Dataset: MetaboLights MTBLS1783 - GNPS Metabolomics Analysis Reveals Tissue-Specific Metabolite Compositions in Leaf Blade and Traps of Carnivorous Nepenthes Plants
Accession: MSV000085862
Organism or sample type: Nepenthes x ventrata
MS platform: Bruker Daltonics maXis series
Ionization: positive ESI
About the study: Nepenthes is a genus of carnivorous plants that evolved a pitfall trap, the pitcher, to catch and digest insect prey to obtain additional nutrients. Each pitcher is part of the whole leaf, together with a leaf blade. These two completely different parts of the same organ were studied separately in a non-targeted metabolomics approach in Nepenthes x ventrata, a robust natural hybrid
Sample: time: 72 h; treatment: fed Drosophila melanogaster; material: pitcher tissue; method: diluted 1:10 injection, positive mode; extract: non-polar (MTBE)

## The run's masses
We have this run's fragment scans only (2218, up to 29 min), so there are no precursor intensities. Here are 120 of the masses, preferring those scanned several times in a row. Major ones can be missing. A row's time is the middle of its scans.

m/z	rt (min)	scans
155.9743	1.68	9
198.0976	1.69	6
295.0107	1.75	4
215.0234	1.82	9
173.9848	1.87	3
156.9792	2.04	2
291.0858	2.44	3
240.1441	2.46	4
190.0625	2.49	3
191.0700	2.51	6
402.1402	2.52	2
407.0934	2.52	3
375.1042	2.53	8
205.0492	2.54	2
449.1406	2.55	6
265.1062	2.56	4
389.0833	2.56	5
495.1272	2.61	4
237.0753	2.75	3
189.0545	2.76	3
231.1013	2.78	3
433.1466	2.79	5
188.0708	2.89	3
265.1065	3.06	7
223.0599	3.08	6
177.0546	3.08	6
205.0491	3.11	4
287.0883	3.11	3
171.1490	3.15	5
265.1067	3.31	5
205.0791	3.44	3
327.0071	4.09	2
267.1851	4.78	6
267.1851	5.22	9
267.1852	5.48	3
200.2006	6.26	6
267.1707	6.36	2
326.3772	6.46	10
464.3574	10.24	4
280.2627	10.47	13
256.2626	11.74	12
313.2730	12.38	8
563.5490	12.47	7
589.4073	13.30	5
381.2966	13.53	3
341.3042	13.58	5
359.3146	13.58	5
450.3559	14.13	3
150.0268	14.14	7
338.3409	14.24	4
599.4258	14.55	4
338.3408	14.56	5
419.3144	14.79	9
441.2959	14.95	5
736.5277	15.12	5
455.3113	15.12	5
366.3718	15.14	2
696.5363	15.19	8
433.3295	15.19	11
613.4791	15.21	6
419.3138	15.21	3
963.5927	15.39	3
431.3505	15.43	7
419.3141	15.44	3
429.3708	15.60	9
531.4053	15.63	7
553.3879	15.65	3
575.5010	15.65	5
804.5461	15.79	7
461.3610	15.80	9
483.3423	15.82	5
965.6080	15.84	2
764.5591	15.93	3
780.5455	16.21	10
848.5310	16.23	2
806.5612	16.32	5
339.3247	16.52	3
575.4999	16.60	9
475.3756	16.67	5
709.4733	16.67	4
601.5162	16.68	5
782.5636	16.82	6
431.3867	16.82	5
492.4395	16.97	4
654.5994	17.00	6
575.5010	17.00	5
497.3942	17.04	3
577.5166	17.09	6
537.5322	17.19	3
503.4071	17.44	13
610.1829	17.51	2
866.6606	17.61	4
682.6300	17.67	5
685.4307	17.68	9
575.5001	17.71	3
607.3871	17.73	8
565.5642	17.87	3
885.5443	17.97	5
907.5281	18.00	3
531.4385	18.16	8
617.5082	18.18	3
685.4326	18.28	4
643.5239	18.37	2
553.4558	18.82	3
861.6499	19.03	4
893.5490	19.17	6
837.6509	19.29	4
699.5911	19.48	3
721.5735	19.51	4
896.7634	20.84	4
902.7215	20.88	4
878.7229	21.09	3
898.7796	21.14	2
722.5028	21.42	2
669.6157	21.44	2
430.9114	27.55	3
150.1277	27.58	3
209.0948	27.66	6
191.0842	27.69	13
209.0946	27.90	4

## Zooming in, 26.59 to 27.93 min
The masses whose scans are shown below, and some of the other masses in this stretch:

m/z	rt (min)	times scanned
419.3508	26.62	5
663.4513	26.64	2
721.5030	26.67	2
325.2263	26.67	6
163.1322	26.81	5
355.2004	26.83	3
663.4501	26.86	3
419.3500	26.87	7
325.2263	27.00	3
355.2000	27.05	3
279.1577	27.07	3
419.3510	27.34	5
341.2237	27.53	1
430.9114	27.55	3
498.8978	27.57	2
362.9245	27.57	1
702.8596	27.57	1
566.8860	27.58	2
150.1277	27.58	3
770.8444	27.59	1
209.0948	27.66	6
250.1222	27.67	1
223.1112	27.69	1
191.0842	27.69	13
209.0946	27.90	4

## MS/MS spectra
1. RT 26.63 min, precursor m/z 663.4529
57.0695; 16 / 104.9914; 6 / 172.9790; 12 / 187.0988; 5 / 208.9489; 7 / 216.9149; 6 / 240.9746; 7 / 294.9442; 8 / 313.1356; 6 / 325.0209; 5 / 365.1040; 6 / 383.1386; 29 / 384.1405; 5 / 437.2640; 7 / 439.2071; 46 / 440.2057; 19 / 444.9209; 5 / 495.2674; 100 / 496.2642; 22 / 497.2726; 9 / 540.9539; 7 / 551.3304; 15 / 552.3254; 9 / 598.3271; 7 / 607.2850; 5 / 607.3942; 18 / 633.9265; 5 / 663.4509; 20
Likely formula C42H63O4P ([M+H]+, ion C42H64O4P+). Confidence 0.90.
Structure candidates for C42H63O4P [M+H]+, most likely first:
- Tris(2,4-di-tert-butylphenyl)phosphate, CC(C)(C)c1ccc(OP(=O)(Oc2ccc(C(C)(C)C)cc2C(C)(C)C)Oc2ccc(C(C)(C)C)cc2C(C)(C)C)c(C(C)(C)C)c1 (42%)
- tris(2,6-ditert-butylphenyl) phosphate, CC(C)(C)c1cccc(C(C)(C)C)c1OP(=O)(Oc1c(C(C)(C)C)cccc1C(C)(C)C)Oc1c(C(C)(C)C)cccc1C(C)(C)C (12%)
- tris(2,5-ditert-butylphenyl) phosphate, CC(C)(C)c1ccc(C(C)(C)C)c(OP(=O)(Oc2cc(C(C)(C)C)ccc2C(C)(C)C)Oc2cc(C(C)(C)C)ccc2C(C)(C)C)c1 (8%)
- tris(2,3-ditert-butylphenyl) phosphate, CC(C)(C)c1cccc(OP(=O)(Oc2cccc(C(C)(C)C)c2C(C)(C)C)Oc2cccc(C(C)(C)C)c2C(C)(C)C)c1C(C)(C)C (4%)
- not listed (34%)
Fragment ions:
- 57.0695 C4H9+
- 383.1386 C22H24O4P+
- 495.2674 C30H40O4P+
- 551.3304 C34H48O4P+
- 607.3942 C38H56O4P+ (loss of C4H8)
- 663.4509 C42H64O4P+ (precursor)

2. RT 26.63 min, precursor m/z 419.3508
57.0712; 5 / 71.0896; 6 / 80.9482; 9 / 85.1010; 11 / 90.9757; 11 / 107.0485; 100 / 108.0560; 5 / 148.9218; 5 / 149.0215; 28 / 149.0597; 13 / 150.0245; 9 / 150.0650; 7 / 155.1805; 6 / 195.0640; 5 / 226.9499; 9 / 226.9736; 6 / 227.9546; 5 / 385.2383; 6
Likely formula C27H46O3 ([M+H]+, ion C27H47O3+). This scan alone may not settle the call. Confidence 0.92.
Structure candidates for C27H46O3 [M+H]+, most likely first:
- octadecyl 3-(4-hydroxyphenyl)propanoate, CCCCCCCCCCCCCCCCCCOC(=O)CCc1ccc(O)cc1 (30%)
- 3-(4-octadecoxyphenyl)propanoic acid, CCCCCCCCCCCCCCCCCCOc1ccc(CCC(=O)O)cc1 (3%)
- not listed (67%)
Fragment ions:
- 57.0712 C4H9+
- 85.1010 C6H13+
- 107.0485 C7H7O+
- 149.0597 C9H9O2+

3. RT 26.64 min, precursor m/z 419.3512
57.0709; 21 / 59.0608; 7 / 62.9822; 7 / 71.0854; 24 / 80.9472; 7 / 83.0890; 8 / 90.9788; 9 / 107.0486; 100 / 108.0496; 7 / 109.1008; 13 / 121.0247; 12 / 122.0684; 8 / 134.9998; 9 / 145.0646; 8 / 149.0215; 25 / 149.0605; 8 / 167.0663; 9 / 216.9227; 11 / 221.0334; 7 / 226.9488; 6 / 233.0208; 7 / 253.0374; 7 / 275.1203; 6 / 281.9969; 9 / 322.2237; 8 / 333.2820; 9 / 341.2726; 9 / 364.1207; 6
Tentatively octadecyl 3-(4-hydroxyphenyl)propanoate, CCCCCCCCCCCCCCCCCCOC(=O)CCc1ccc(O)cc1 or a related isomer (C27H46O3, [M+H]+). This scan alone may not settle the call. Confidence 0.57.
Fragment ions:
- 57.0709 C4H9+
- 71.0854 C5H11+
- 107.0486 C7H7O+
- 109.1008 C8H13+
- 145.0646 C10H9O+
- 149.0605 C9H9O2+

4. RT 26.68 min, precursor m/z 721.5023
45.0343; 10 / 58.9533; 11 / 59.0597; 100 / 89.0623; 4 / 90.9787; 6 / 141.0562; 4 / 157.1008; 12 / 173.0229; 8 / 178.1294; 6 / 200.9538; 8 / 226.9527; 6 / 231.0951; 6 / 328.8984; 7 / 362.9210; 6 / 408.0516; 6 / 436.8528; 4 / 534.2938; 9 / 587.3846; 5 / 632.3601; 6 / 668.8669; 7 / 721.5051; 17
Fragments with one fitting formula: 157.1008 C12H13+, 59.0597 C2H7N2+, 45.0343 C2H5O+. No formula scored well. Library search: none.

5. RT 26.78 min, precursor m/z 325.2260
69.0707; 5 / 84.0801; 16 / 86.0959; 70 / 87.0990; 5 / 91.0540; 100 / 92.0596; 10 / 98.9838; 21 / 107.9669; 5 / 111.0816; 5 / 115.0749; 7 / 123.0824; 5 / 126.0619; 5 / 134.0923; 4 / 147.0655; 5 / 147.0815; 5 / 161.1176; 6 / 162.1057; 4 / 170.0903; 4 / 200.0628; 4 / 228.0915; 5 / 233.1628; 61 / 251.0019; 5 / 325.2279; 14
Likely Denatonium, CC[N+](CC)(CC(=O)Nc1c(C)cccc1C)Cc1ccccc1 (C21H29N2O, [M]+). Confidence 0.87.
Structure candidates for C21H29N2O [M]+, most likely first:
- Denatonium, CC[N+](CC)(CC(=O)Nc1c(C)cccc1C)Cc1ccccc1 (87%)
- not listed (13%)
Fragment ions:
- 69.0707 C5H9+
- 84.0801 C5H10N+
- 86.0959 C5H12N+
- 91.0540 C7H7+ benzyl/tropylium
- 233.1628 C14H21N2O+ (loss of C7H8)
- 325.2279 C21H29N2O+ (precursor)

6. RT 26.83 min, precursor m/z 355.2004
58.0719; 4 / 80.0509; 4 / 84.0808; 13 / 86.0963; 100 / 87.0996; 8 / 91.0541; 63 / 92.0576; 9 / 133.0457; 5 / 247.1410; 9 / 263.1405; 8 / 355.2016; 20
Fragments with one fitting formula: 91.0541 C7H7+, 86.0963 C5H12N+, 84.0808 C5H10N+. No formula scored well. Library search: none.

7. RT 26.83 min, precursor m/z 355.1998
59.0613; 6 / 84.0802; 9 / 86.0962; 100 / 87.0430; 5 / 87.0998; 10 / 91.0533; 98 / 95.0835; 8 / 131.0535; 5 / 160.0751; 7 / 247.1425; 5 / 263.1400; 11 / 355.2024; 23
Fragments with one fitting formula: 86.0962 C5H12N+, 84.0802 C5H10N+, 59.0613 C2H7N2+. Tentative formulas, best first: C21H27N2O3+, score 0.44. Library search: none.

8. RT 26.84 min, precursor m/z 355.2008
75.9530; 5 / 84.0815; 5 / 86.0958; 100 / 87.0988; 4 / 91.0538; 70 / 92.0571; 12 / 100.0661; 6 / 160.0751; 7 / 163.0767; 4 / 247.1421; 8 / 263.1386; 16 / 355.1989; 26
Tentative formulas, best first: C21H27N2O3+, score 0.52. If right, neutral C21H26N2O3, [M+H]+. Assuming C21H27N2O3+: assigned ions: 263.1386 C14H19N2O3+, 247.1421 C14H19N2O2+, 160.0751 C10H10NO+, 91.0538 C7H7+, 86.0958 C5H12N+, 84.0815 C5H10N+. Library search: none.

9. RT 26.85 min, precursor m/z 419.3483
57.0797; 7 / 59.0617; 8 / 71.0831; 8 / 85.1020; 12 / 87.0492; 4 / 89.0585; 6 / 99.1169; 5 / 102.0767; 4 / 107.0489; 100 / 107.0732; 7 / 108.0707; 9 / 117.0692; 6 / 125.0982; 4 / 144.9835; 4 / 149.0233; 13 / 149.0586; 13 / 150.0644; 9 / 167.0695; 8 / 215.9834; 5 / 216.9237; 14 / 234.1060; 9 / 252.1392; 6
Likely formula C27H46O3 ([M+H]+, ion C27H47O3+). Confidence 0.93. Class: Fatty Acyls. This scan alone may not settle the call.
Structure candidates for C27H46O3 [M+H]+, most likely first:
- octadecyl 3-(4-hydroxyphenyl)propanoate, CCCCCCCCCCCCCCCCCCOC(=O)CCc1ccc(O)cc1 (29%)
- not listed (71%)
Fragment ions:
- 85.1020 C6H13+
- 99.1169 C7H15+
- 107.0489 C7H7O+
- 117.0692 C9H9+
- 149.0586 C9H9O2+
- 167.0695 C9H11O3+

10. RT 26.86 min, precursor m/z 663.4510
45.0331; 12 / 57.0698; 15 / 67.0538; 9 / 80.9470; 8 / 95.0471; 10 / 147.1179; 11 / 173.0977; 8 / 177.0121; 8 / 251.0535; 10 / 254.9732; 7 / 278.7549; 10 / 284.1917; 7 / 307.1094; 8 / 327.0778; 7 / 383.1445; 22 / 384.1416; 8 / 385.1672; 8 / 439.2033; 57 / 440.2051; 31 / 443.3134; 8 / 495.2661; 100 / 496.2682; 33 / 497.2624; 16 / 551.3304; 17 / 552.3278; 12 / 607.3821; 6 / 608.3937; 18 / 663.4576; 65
Fragments with one fitting formula: 57.0698 C4H9+, 45.0331 C2H5O+. No formula scored well. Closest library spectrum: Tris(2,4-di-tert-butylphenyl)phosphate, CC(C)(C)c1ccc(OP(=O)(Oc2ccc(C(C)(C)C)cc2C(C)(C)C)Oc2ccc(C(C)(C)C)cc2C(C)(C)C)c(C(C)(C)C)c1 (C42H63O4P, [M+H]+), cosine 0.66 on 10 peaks; too weak to name it.

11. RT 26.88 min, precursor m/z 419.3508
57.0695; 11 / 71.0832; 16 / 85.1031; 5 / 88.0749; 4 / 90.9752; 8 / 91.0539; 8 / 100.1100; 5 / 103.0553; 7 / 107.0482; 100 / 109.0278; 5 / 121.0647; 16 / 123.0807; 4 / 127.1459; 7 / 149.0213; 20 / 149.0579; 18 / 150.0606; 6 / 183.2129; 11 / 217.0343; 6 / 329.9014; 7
Likely formula C27H46O3 ([M+H]+, ion C27H47O3+). Confidence 0.94.
Structure candidates for C27H46O3 [M+H]+, most likely first:
- octadecyl 3-(4-hydroxyphenyl)propanoate, CCCCCCCCCCCCCCCCCCOC(=O)CCc1ccc(O)cc1 (29%)
- not listed (71%)
Fragment ions:
- 57.0695 C4H9+
- 91.0539 C7H7+
- 103.0553 C8H7+
- 107.0482 C7H7O+
- 109.0278 C6H5O2+
- 121.0647 C8H9O+
- 123.0807 C8H11O+
- 127.1459 C9H19+
- 149.0579 C9H9O2+

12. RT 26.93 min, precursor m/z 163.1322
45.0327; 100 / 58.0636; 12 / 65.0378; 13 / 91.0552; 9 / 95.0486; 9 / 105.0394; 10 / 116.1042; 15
Likely formula C8H18O3 ([M+H]+, ion C8H19O3+). Confidence 0.74.
Structure candidates for C8H18O3 [M+H]+, most likely first:
- Diethylene glycol diethyl ether, CCOCCOCCOCC (33%)
- not listed (67%)
Fragment ions:
- 45.0327 C2H5O+
- 65.0378 C5H5+

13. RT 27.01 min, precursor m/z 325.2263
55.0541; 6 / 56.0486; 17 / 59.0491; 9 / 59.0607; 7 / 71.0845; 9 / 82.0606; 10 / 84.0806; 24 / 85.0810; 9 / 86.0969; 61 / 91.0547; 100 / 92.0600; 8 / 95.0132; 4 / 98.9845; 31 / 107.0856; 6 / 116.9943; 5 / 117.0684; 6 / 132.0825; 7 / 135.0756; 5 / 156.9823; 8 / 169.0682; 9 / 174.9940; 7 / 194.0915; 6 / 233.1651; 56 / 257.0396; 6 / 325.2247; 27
[M]+ of C21H29N2O; probably Denatonium, CC[N+](CC)(CC(=O)Nc1c(C)cccc1C)Cc1ccccc1 or a near isomer. Confidence 0.89.
Structure candidates for C21H29N2O [M]+, most likely first:
- Denatonium, CC[N+](CC)(CC(=O)Nc1c(C)cccc1C)Cc1ccccc1 (42%)
- not listed (58%)
Fragment ions:
- 55.0541 C4H7+
- 56.0486 C3H6N+
- 59.0491 C3H7O+
- 59.0607 C2H7N2+
- 71.0845 C5H11+
- 84.0806 C5H10N+
- 86.0969 C5H12N+
- 91.0547 C7H7+
- 107.0856 C8H11+
- 117.0684 C9H9+
- 233.1651 C14H21N2O+ (loss of C7H8)
- 325.2247 C21H29N2O+ (precursor)

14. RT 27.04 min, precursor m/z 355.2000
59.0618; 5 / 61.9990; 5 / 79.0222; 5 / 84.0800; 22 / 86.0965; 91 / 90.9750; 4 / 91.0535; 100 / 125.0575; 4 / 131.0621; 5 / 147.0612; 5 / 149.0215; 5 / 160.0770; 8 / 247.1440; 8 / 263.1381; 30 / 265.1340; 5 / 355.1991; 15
Fragments with one fitting formula: 86.0965 C5H12N+, 84.0800 C5H10N+, 59.0618 C2H7N2+. No formula scored well. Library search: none.

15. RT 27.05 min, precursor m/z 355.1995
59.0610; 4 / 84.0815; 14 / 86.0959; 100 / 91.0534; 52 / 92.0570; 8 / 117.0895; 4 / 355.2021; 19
Tentative formulas, best first: C21H27N2O3+, score 0.57. If right, neutral C21H26N2O3, [M+H]+. Assuming C21H27N2O3+: peaks explained: 117.0895 C6H13O2+, 91.0534 C7H7+, 86.0959 C5H12N+, 84.0815 C5H10N+, 59.0610 C2H7N2+. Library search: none.

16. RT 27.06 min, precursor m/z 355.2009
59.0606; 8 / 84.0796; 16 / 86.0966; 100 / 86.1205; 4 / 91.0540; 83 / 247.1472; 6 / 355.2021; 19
Fragments with one fitting formula: 91.0540 C7H7+, 86.0966 C5H12N+, 84.0796 C5H10N+, 59.0606 C2H7N2+. No formula scored well. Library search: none.

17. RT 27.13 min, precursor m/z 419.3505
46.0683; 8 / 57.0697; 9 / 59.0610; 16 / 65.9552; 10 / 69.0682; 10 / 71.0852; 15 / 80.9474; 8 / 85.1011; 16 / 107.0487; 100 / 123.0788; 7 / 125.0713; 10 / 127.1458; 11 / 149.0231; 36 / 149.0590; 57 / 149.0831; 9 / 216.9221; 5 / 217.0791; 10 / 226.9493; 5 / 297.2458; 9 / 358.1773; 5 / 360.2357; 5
Likely formula C27H46O3 ([M+H]+, ion C27H47O3+). Confidence 0.94.
Structure candidates for C27H46O3 [M+H]+, most likely first:
- octadecyl 3-(4-hydroxyphenyl)propanoate, CCCCCCCCCCCCCCCCCCOC(=O)CCc1ccc(O)cc1 (29%)
- not listed (71%)
Fragment ions:
- 57.0697 C4H9+
- 69.0682 C5H9+
- 71.0852 C5H11+
- 85.1011 C6H13+
- 107.0487 C7H7O+
- 123.0788 C8H11O+
- 149.0590 C9H9O2+

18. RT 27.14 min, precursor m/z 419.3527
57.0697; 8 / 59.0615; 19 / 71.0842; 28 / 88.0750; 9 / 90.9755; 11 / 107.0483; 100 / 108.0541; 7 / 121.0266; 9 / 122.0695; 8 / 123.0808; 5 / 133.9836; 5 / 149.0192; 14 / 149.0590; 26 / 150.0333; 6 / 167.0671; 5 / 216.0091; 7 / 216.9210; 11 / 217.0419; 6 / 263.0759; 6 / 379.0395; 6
Tentatively octadecyl 3-(4-hydroxyphenyl)propanoate, CCCCCCCCCCCCCCCCCCOC(=O)CCc1ccc(O)cc1 or a related isomer (C27H46O3, [M+H]+). This scan alone may not settle the call. Confidence 0.57.
Fragment ions:
- 57.0697 C4H9+
- 71.0842 C5H11+
- 107.0483 C7H7O+
- 121.0266 C7H5O2+
- 123.0808 C8H11O+
- 149.0590 C9H9O2+

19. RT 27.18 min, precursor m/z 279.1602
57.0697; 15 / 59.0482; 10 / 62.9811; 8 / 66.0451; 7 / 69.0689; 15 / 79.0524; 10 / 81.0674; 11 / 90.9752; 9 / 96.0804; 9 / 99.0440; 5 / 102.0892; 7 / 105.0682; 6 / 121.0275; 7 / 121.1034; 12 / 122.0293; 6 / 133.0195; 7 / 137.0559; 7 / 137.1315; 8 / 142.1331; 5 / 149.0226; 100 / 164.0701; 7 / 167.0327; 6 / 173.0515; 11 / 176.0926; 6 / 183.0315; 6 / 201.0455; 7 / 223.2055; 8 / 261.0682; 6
Likely formula C16H22O4 ([M+H]+, ion C16H23O4+). Confidence 0.86.
Structure candidates for C16H22O4 [M+H]+, most likely first:
- Dibutyl phthalate, CCCCOC(=O)c1ccccc1C(=O)OCCCC (10%)
- Diisobutyl phthalate, CC(C)COC(=O)c1ccccc1C(=O)OCC(C)C (5%)
- not listed (85%)
Fragment ions:
- 57.0697 C4H9+
- 59.0482 C3H7O+
- 69.0689 C5H9+
- 79.0524 C6H7+
- 99.0440 C5H7O2+
- 105.0682 C8H9+
- 121.0275 C7H5O2+
- 137.1315 C10H17+
- 149.0226 C8H5O3+
- 167.0327 C8H7O4+

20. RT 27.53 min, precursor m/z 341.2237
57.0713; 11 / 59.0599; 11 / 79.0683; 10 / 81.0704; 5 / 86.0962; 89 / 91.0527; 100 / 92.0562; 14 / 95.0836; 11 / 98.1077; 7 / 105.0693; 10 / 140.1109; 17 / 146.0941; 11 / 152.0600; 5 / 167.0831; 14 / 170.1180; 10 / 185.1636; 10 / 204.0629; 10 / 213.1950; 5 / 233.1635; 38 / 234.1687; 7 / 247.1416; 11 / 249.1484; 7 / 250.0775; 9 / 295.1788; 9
Fragments with one fitting formula: 86.0962 C5H12N+, 81.0704 C6H9+, 59.0599 C2H7N2+, 57.0713 C4H9+. Tentative formulas, best first: C21H29N2O2+, score 0.10. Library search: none.

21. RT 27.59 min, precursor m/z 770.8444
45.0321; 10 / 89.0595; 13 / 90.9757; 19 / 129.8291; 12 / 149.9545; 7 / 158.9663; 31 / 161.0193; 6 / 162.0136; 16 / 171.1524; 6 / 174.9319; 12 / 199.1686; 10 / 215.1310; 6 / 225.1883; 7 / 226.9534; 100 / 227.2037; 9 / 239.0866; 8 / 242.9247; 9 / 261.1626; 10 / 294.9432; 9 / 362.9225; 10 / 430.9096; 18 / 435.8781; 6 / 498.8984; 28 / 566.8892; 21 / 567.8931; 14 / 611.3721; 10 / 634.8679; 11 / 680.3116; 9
Fragments with one fitting formula: 89.0595 C4H9O2+, 45.0321 C2H5O+. No formula scored well. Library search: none.

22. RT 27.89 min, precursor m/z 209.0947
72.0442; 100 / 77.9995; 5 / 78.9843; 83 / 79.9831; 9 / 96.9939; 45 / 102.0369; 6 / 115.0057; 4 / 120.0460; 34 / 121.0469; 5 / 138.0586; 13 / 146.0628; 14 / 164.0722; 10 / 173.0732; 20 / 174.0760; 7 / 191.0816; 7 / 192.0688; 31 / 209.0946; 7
Likely formula C7H16N2O3S ([M+H]+, ion C7H17N2O3S+). Confidence 0.95.
Fragment ions:
- 72.0442 C3H6NO+
- 77.9995 CH4NOS+
- 78.9843 CH3O2S+
- 96.9939 CH5O3S+
- 102.0369 C4H8NS+
- 120.0460 C4H10NOS+ (loss of C3H7NO2)
- 138.0586 C4H12NO2S+ (loss of C3H5NO)
- 146.0628 C6H12NOS+ (loss of CH5NO2)
- 164.0722 C6H14NO2S+ (loss of CH3NO)
- 173.0732 C7H13N2OS+ (loss of 2 H2O)
- 192.0688 C7H14NO3S+ (loss of NH3)
- 209.0946 C7H17N2O3S+ (precursor)

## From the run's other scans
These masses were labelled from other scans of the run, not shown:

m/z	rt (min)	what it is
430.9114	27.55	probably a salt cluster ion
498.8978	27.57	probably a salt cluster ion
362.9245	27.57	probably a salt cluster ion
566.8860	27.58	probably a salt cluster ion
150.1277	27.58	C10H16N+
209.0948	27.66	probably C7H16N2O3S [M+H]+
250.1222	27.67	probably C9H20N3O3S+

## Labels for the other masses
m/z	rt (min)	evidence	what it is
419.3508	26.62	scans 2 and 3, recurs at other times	tentatively octadecyl 3-(4-hydroxyphenyl)propanoate or an isomer, C27H46O3 [M+H]+, usually a lab contaminant (perhaps background, or a peak's tail)
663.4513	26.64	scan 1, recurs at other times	probably C42H63O4P [M+H]+ (perhaps background, or a peak's tail)
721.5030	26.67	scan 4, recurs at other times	no label (perhaps background, or a peak's tail)
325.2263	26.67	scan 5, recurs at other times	likely Denatonium, C21H29N2O [M]+, usually a lab contaminant (perhaps background, or a peak's tail)
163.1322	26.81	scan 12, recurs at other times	probably C8H18O3 [M+H]+ (perhaps background, or a peak's tail)
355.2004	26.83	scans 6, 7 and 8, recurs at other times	no label (perhaps background, or a peak's tail)
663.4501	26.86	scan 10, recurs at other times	no label (perhaps background, or a peak's tail)
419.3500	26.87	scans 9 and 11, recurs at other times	probably C27H46O3 [M+H]+ (perhaps background, or a peak's tail)
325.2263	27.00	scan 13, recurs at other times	likely Denatonium or an isomer, C21H29N2O [M]+, usually a lab contaminant (perhaps background, or a peak's tail)
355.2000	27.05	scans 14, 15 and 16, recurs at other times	no label (perhaps background, or a peak's tail)
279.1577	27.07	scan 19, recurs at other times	probably C16H22O4 [M+H]+ (perhaps background, or a peak's tail)
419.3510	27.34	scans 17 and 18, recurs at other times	tentatively octadecyl 3-(4-hydroxyphenyl)propanoate or an isomer, C27H46O3 [M+H]+, usually a lab contaminant (perhaps background, or a peak's tail)
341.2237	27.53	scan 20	no label
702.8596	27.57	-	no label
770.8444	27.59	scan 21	no label
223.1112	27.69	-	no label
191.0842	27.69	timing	probably [M+H-H2O]+ of the molecule that gives 209.0948 (C7H16N2O3S)
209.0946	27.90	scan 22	probably C7H16N2O3S [M+H]+

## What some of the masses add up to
- At 27.66 min, 2 masses probably come from one molecule, C7H16N2O3S: 209.0948 [M+H]+ and 191.0842 [M+H-H2O]+.